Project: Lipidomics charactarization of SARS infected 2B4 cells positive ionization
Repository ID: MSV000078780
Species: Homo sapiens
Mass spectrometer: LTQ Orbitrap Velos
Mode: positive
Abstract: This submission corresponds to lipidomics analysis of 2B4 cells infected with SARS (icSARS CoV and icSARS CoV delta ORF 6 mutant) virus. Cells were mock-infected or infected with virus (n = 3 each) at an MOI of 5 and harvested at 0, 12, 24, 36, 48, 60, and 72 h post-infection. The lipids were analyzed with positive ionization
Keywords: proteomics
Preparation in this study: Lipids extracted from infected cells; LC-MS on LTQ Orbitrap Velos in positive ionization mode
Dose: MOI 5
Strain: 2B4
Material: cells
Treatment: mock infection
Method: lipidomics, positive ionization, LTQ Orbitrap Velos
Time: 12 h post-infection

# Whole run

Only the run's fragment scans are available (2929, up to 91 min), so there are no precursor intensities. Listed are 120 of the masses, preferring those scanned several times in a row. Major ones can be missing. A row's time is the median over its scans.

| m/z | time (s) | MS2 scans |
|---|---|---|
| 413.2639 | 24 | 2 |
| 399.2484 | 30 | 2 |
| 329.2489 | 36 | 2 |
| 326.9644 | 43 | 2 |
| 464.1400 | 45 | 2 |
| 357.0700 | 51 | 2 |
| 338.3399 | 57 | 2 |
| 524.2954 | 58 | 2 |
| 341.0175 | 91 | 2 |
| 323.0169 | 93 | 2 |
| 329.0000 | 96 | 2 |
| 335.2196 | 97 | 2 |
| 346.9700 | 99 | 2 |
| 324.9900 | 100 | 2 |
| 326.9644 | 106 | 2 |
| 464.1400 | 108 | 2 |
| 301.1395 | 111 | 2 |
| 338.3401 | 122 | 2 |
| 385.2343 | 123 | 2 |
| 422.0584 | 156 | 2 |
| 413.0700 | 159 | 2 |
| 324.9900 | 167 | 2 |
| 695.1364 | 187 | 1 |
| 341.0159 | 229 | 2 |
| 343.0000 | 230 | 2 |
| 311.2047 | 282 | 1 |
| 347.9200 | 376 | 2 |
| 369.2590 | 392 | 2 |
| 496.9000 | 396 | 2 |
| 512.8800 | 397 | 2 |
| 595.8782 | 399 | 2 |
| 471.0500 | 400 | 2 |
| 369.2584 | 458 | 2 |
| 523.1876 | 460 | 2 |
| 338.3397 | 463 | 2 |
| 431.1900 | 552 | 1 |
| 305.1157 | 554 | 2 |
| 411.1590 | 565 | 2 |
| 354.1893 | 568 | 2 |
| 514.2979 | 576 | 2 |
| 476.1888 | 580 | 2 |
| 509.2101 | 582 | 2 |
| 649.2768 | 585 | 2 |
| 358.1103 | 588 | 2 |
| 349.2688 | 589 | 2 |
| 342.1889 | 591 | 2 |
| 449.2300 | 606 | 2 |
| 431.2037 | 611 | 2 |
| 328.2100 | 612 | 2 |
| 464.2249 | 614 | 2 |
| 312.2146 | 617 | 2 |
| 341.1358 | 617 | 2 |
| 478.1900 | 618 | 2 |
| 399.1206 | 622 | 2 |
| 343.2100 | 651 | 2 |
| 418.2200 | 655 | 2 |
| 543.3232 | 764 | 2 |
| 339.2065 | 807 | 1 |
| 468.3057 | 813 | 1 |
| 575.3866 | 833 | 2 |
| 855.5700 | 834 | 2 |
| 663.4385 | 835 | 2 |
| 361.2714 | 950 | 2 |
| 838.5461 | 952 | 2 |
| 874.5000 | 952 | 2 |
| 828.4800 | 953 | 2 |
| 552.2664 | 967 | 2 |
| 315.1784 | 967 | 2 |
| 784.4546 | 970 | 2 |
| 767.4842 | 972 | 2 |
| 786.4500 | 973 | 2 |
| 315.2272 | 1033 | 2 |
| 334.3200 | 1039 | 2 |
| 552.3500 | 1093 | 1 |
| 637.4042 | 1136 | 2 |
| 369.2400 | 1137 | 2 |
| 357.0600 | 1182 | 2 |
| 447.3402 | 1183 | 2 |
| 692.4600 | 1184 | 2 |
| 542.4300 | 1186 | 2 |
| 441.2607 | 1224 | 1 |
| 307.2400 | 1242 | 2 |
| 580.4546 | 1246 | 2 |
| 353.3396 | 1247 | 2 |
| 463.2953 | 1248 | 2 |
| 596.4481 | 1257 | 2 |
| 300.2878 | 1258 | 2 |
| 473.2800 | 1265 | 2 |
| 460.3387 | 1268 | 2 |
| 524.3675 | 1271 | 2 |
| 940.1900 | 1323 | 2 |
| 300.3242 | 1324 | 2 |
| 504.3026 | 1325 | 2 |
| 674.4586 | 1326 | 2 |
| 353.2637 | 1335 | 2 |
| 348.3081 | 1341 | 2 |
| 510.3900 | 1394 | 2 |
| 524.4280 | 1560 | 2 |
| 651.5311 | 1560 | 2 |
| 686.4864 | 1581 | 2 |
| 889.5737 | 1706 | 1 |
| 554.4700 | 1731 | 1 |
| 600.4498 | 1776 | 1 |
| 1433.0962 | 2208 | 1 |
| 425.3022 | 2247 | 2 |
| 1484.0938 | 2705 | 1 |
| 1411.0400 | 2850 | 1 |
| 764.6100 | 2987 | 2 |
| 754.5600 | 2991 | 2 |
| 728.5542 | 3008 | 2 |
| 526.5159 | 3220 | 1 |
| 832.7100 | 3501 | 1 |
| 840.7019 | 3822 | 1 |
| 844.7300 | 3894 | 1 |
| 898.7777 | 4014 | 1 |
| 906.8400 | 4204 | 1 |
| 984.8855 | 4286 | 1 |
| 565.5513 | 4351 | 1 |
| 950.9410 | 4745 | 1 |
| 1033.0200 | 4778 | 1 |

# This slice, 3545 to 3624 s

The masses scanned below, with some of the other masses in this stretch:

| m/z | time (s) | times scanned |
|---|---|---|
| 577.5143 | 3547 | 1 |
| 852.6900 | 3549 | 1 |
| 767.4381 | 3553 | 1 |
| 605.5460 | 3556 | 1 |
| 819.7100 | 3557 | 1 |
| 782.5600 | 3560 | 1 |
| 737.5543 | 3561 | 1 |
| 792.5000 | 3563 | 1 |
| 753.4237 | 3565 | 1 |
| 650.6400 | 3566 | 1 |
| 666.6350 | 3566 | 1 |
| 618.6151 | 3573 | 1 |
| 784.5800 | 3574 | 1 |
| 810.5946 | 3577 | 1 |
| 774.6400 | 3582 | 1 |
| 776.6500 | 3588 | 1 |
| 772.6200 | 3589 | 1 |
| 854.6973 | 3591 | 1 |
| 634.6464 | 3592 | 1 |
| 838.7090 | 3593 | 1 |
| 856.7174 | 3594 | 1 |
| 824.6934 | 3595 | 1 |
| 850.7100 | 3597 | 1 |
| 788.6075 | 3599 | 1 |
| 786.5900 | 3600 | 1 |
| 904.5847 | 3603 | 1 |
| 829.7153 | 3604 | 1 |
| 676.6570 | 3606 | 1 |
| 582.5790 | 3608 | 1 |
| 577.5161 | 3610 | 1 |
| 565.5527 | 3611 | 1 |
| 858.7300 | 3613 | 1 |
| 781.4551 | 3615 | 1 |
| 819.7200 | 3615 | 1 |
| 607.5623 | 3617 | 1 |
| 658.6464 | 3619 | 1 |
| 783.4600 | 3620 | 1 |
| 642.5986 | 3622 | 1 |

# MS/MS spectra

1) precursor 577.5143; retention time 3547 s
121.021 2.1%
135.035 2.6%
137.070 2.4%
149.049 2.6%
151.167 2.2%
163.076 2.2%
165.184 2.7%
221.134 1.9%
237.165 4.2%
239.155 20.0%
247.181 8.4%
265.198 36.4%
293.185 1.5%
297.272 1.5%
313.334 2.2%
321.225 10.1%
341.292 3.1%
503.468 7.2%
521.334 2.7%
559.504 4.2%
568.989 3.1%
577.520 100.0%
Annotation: Tentative composition C37H69O4+. A better scan would help confirm this.

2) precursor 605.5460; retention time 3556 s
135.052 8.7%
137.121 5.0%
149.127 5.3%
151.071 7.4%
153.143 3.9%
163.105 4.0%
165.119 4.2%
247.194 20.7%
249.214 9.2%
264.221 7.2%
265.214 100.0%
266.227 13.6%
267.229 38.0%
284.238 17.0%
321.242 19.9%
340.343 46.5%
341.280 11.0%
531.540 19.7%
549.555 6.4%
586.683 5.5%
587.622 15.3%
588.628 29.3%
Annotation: Ion formula C39H73O4+; adduct and structure open. A better scan would help confirm this.

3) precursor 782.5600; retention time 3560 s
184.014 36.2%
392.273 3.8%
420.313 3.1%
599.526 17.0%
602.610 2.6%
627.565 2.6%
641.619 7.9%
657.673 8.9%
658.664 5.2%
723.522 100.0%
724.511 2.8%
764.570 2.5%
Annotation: Tentatively the lipid PC 34:1 (C42H82NO8P, [M+Na]+). A better scan would help confirm this. Estimated probability 0.62.

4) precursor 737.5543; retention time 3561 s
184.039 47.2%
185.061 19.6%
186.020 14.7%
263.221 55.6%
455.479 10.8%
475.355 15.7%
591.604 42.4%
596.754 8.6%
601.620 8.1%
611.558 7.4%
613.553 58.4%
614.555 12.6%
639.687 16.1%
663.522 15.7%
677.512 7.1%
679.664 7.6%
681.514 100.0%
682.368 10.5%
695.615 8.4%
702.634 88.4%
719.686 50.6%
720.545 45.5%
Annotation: Probably SM 37:5;O2, C42H77N2O6P, as [M+H]+. A better scan would help confirm this. Estimated probability 0.72.

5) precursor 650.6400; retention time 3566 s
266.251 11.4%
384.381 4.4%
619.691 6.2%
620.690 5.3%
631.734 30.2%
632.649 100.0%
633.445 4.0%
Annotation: Tentative composition C42H84NO3+. A better scan would help confirm this. Some main peaks are unassigned, so the spectrum may be mixed.

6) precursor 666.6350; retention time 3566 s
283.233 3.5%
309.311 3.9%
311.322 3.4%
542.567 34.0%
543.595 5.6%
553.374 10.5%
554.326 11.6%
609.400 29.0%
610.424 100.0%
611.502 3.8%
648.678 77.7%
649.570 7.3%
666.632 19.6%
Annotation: Tentative composition C42H84NO4+. A better scan would help confirm this. Some main peaks are unassigned, so the spectrum may be mixed.

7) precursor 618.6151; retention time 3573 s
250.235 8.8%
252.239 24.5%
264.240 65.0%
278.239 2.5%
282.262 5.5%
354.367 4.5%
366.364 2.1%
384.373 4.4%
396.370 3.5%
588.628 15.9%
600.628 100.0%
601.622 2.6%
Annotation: Ion formula C41H80NO2+; adduct and structure open. A better scan would help confirm this. Some main peaks are unassigned, so the spectrum may be mixed.

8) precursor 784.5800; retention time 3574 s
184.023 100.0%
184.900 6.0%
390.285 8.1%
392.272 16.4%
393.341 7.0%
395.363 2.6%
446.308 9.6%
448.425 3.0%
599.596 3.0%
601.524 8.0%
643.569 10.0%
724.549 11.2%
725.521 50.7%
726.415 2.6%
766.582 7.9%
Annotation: Tentative composition C44H83NO8P+. Estimated probability 0.58.

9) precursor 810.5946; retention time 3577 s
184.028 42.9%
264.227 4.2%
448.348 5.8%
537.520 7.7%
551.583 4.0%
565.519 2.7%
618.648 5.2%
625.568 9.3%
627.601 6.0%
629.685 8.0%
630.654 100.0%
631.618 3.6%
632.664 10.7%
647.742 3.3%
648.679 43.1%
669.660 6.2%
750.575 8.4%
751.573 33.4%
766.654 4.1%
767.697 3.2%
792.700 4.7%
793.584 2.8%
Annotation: Tentatively the lipid PC 38:4 (C46H85NO8P, [M]+). A better scan would help confirm this. Estimated probability 0.52.

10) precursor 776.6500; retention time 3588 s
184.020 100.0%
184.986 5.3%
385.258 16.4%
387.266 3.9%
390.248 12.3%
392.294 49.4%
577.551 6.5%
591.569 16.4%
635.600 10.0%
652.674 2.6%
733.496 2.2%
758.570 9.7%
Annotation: Tentative composition C44H91NO7P+. A better scan would help confirm this.

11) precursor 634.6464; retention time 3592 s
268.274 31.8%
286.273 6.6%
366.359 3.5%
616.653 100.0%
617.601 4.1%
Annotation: Ion formula C42H84NO2+; adduct and structure open. A better scan would help confirm this. Some main peaks are unassigned, so the spectrum may be mixed.

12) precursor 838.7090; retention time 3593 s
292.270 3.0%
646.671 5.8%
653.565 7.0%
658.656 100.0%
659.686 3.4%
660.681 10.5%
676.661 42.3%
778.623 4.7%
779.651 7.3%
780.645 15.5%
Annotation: Fragments: 676.661 C44H86NO3+, 653.565 C40H77O6+. Tentative composition C50H96NO8+. Estimated probability 0.83.

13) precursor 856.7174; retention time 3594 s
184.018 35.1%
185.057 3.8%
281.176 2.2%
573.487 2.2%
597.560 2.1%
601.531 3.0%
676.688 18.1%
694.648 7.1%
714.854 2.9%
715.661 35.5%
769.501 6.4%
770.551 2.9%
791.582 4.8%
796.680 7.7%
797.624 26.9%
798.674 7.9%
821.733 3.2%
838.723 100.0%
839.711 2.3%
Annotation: Tentative composition C50H98NO9+. A better scan would help confirm this. Some main peaks are unassigned, so the spectrum may be mixed.

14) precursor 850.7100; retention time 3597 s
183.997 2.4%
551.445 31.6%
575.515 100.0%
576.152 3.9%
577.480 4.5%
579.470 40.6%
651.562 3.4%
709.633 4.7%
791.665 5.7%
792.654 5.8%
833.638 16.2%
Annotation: Tentative composition C51H96NO8+. A better scan would help confirm this. Estimated probability 0.85.

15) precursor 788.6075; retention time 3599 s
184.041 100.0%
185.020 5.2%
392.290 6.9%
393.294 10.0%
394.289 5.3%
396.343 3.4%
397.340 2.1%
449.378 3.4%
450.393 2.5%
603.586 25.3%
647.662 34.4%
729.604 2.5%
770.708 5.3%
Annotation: Tentative composition C44H87NO8P+. Estimated probability 0.71.

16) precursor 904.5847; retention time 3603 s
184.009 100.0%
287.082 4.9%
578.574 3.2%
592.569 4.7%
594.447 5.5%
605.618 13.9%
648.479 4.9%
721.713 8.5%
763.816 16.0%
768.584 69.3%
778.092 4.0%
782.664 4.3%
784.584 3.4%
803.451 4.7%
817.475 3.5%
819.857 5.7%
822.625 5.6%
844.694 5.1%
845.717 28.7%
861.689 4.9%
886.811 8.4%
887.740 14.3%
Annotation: Assigned product ions: 594.447 C31H65NO7P+, 184.009 C3H6NO8+. Tentative composition C47H87NO13P+. Estimated probability 0.57.

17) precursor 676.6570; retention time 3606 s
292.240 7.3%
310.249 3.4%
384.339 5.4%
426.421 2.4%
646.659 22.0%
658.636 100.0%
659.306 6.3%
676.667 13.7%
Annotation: Ion formula C44H86NO3+; adduct and structure open. A better scan would help confirm this. Some main peaks are unassigned, so the spectrum may be mixed.

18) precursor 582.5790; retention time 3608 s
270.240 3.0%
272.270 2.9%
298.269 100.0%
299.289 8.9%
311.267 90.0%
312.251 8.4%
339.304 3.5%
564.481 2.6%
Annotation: Tentatively the lipid Cer 37:0;O2 (C37H75NO3, [M+H]+). A better scan would help confirm this. Estimated probability 0.58.

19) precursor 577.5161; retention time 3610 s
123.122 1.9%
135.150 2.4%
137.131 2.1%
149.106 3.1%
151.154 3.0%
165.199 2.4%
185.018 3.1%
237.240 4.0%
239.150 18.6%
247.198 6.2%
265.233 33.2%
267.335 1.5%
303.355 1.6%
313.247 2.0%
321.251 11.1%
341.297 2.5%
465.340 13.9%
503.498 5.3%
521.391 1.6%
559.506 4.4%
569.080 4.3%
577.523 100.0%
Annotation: Ion formula C37H69O4+; adduct and structure open. A better scan would help confirm this.

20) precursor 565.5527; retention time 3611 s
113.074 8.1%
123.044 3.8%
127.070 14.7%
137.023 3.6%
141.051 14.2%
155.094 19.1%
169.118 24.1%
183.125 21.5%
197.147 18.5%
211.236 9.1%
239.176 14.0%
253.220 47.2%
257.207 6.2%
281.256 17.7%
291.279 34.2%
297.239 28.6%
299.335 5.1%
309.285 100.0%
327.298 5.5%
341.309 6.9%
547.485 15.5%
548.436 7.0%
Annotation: Tentative composition C37H73O3+. Another ion of the same compound would help confirm this. Some main peaks are unassigned, so the spectrum may be mixed.

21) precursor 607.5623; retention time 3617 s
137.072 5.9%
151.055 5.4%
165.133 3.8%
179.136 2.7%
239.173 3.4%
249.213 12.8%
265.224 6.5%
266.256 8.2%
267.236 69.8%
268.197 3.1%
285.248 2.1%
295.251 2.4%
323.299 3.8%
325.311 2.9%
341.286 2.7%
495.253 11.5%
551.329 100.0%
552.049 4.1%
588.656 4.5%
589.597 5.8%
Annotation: Ion formula C39H75O4+; adduct and structure open. A better scan would help confirm this.

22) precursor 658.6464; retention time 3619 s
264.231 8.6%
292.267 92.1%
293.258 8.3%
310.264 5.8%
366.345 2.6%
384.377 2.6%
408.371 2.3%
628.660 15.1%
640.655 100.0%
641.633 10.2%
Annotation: Ion formula C44H84NO2+; adduct and structure open. A better scan would help confirm this. Some main peaks are unassigned, so the spectrum may be mixed.

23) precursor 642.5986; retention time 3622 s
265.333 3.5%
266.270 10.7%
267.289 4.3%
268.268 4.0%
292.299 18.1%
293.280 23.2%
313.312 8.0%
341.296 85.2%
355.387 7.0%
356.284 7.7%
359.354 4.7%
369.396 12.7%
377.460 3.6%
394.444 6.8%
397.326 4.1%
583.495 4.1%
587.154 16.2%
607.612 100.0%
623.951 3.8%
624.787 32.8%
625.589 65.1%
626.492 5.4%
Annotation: Tentative composition C39H80NO5+. A better scan would help confirm this.

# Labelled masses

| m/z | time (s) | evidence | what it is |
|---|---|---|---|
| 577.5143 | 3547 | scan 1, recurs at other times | tentatively C37H69O4+ (perhaps background, or a peak's tail) |
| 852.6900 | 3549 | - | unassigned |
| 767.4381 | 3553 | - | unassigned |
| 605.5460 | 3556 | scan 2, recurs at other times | probably C39H73O4+ (perhaps background, or a peak's tail) |
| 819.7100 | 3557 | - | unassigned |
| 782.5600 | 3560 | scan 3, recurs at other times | tentatively PC 34:1, C42H82NO8P [M+Na]+ (perhaps background, or a peak's tail) |
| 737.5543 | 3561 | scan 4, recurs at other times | likely SM 37:5;O2, C42H77N2O6P [M+H]+ (perhaps background, or a peak's tail) |
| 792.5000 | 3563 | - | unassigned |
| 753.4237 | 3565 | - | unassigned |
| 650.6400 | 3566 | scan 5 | tentatively C42H84NO3+ (the spectrum may be mixed) |
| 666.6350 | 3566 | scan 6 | tentatively C42H84NO4+ (the spectrum may be mixed) |
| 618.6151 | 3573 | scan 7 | probably C41H80NO2+ (the spectrum may be mixed) |
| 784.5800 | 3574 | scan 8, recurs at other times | tentatively C44H83NO8P+ (perhaps background, or a peak's tail) |
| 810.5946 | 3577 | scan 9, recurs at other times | tentatively PC 38:4, C46H85NO8P [M]+ (perhaps background, or a peak's tail) |
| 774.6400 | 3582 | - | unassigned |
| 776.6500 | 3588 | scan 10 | tentatively C44H91NO7P+ |
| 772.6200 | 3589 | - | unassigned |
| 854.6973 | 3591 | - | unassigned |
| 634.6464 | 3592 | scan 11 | probably C42H84NO2+ (the spectrum may be mixed) |
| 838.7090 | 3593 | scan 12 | tentatively C50H96NO8+ |
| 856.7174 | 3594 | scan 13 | tentatively C50H98NO9+ (the spectrum may be mixed) |
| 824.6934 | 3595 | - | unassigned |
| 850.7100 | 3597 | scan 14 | tentatively C51H96NO8+ |
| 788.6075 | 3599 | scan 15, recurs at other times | tentatively C44H87NO8P+ (perhaps background, or a peak's tail) |
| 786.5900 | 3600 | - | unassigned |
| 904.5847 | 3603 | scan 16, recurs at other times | tentatively C47H87NO13P+ (perhaps background, or a peak's tail) |
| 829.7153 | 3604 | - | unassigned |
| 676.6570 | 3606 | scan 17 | probably C44H86NO3+ (the spectrum may be mixed) |
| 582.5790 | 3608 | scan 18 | tentatively Cer 37:0;O2, C37H75NO3 [M+H]+ |
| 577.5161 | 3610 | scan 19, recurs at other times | probably C37H69O4+ (perhaps background, or a peak's tail) |
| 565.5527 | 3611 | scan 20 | tentatively C37H73O3+ (the spectrum may be mixed) |
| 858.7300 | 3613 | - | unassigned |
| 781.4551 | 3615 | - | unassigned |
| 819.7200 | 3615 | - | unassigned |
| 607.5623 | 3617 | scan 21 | probably C39H75O4+ |
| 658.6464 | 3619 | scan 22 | probably C44H84NO2+ (the spectrum may be mixed) |
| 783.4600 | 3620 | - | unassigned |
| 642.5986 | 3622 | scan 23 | tentatively C39H80NO5+ |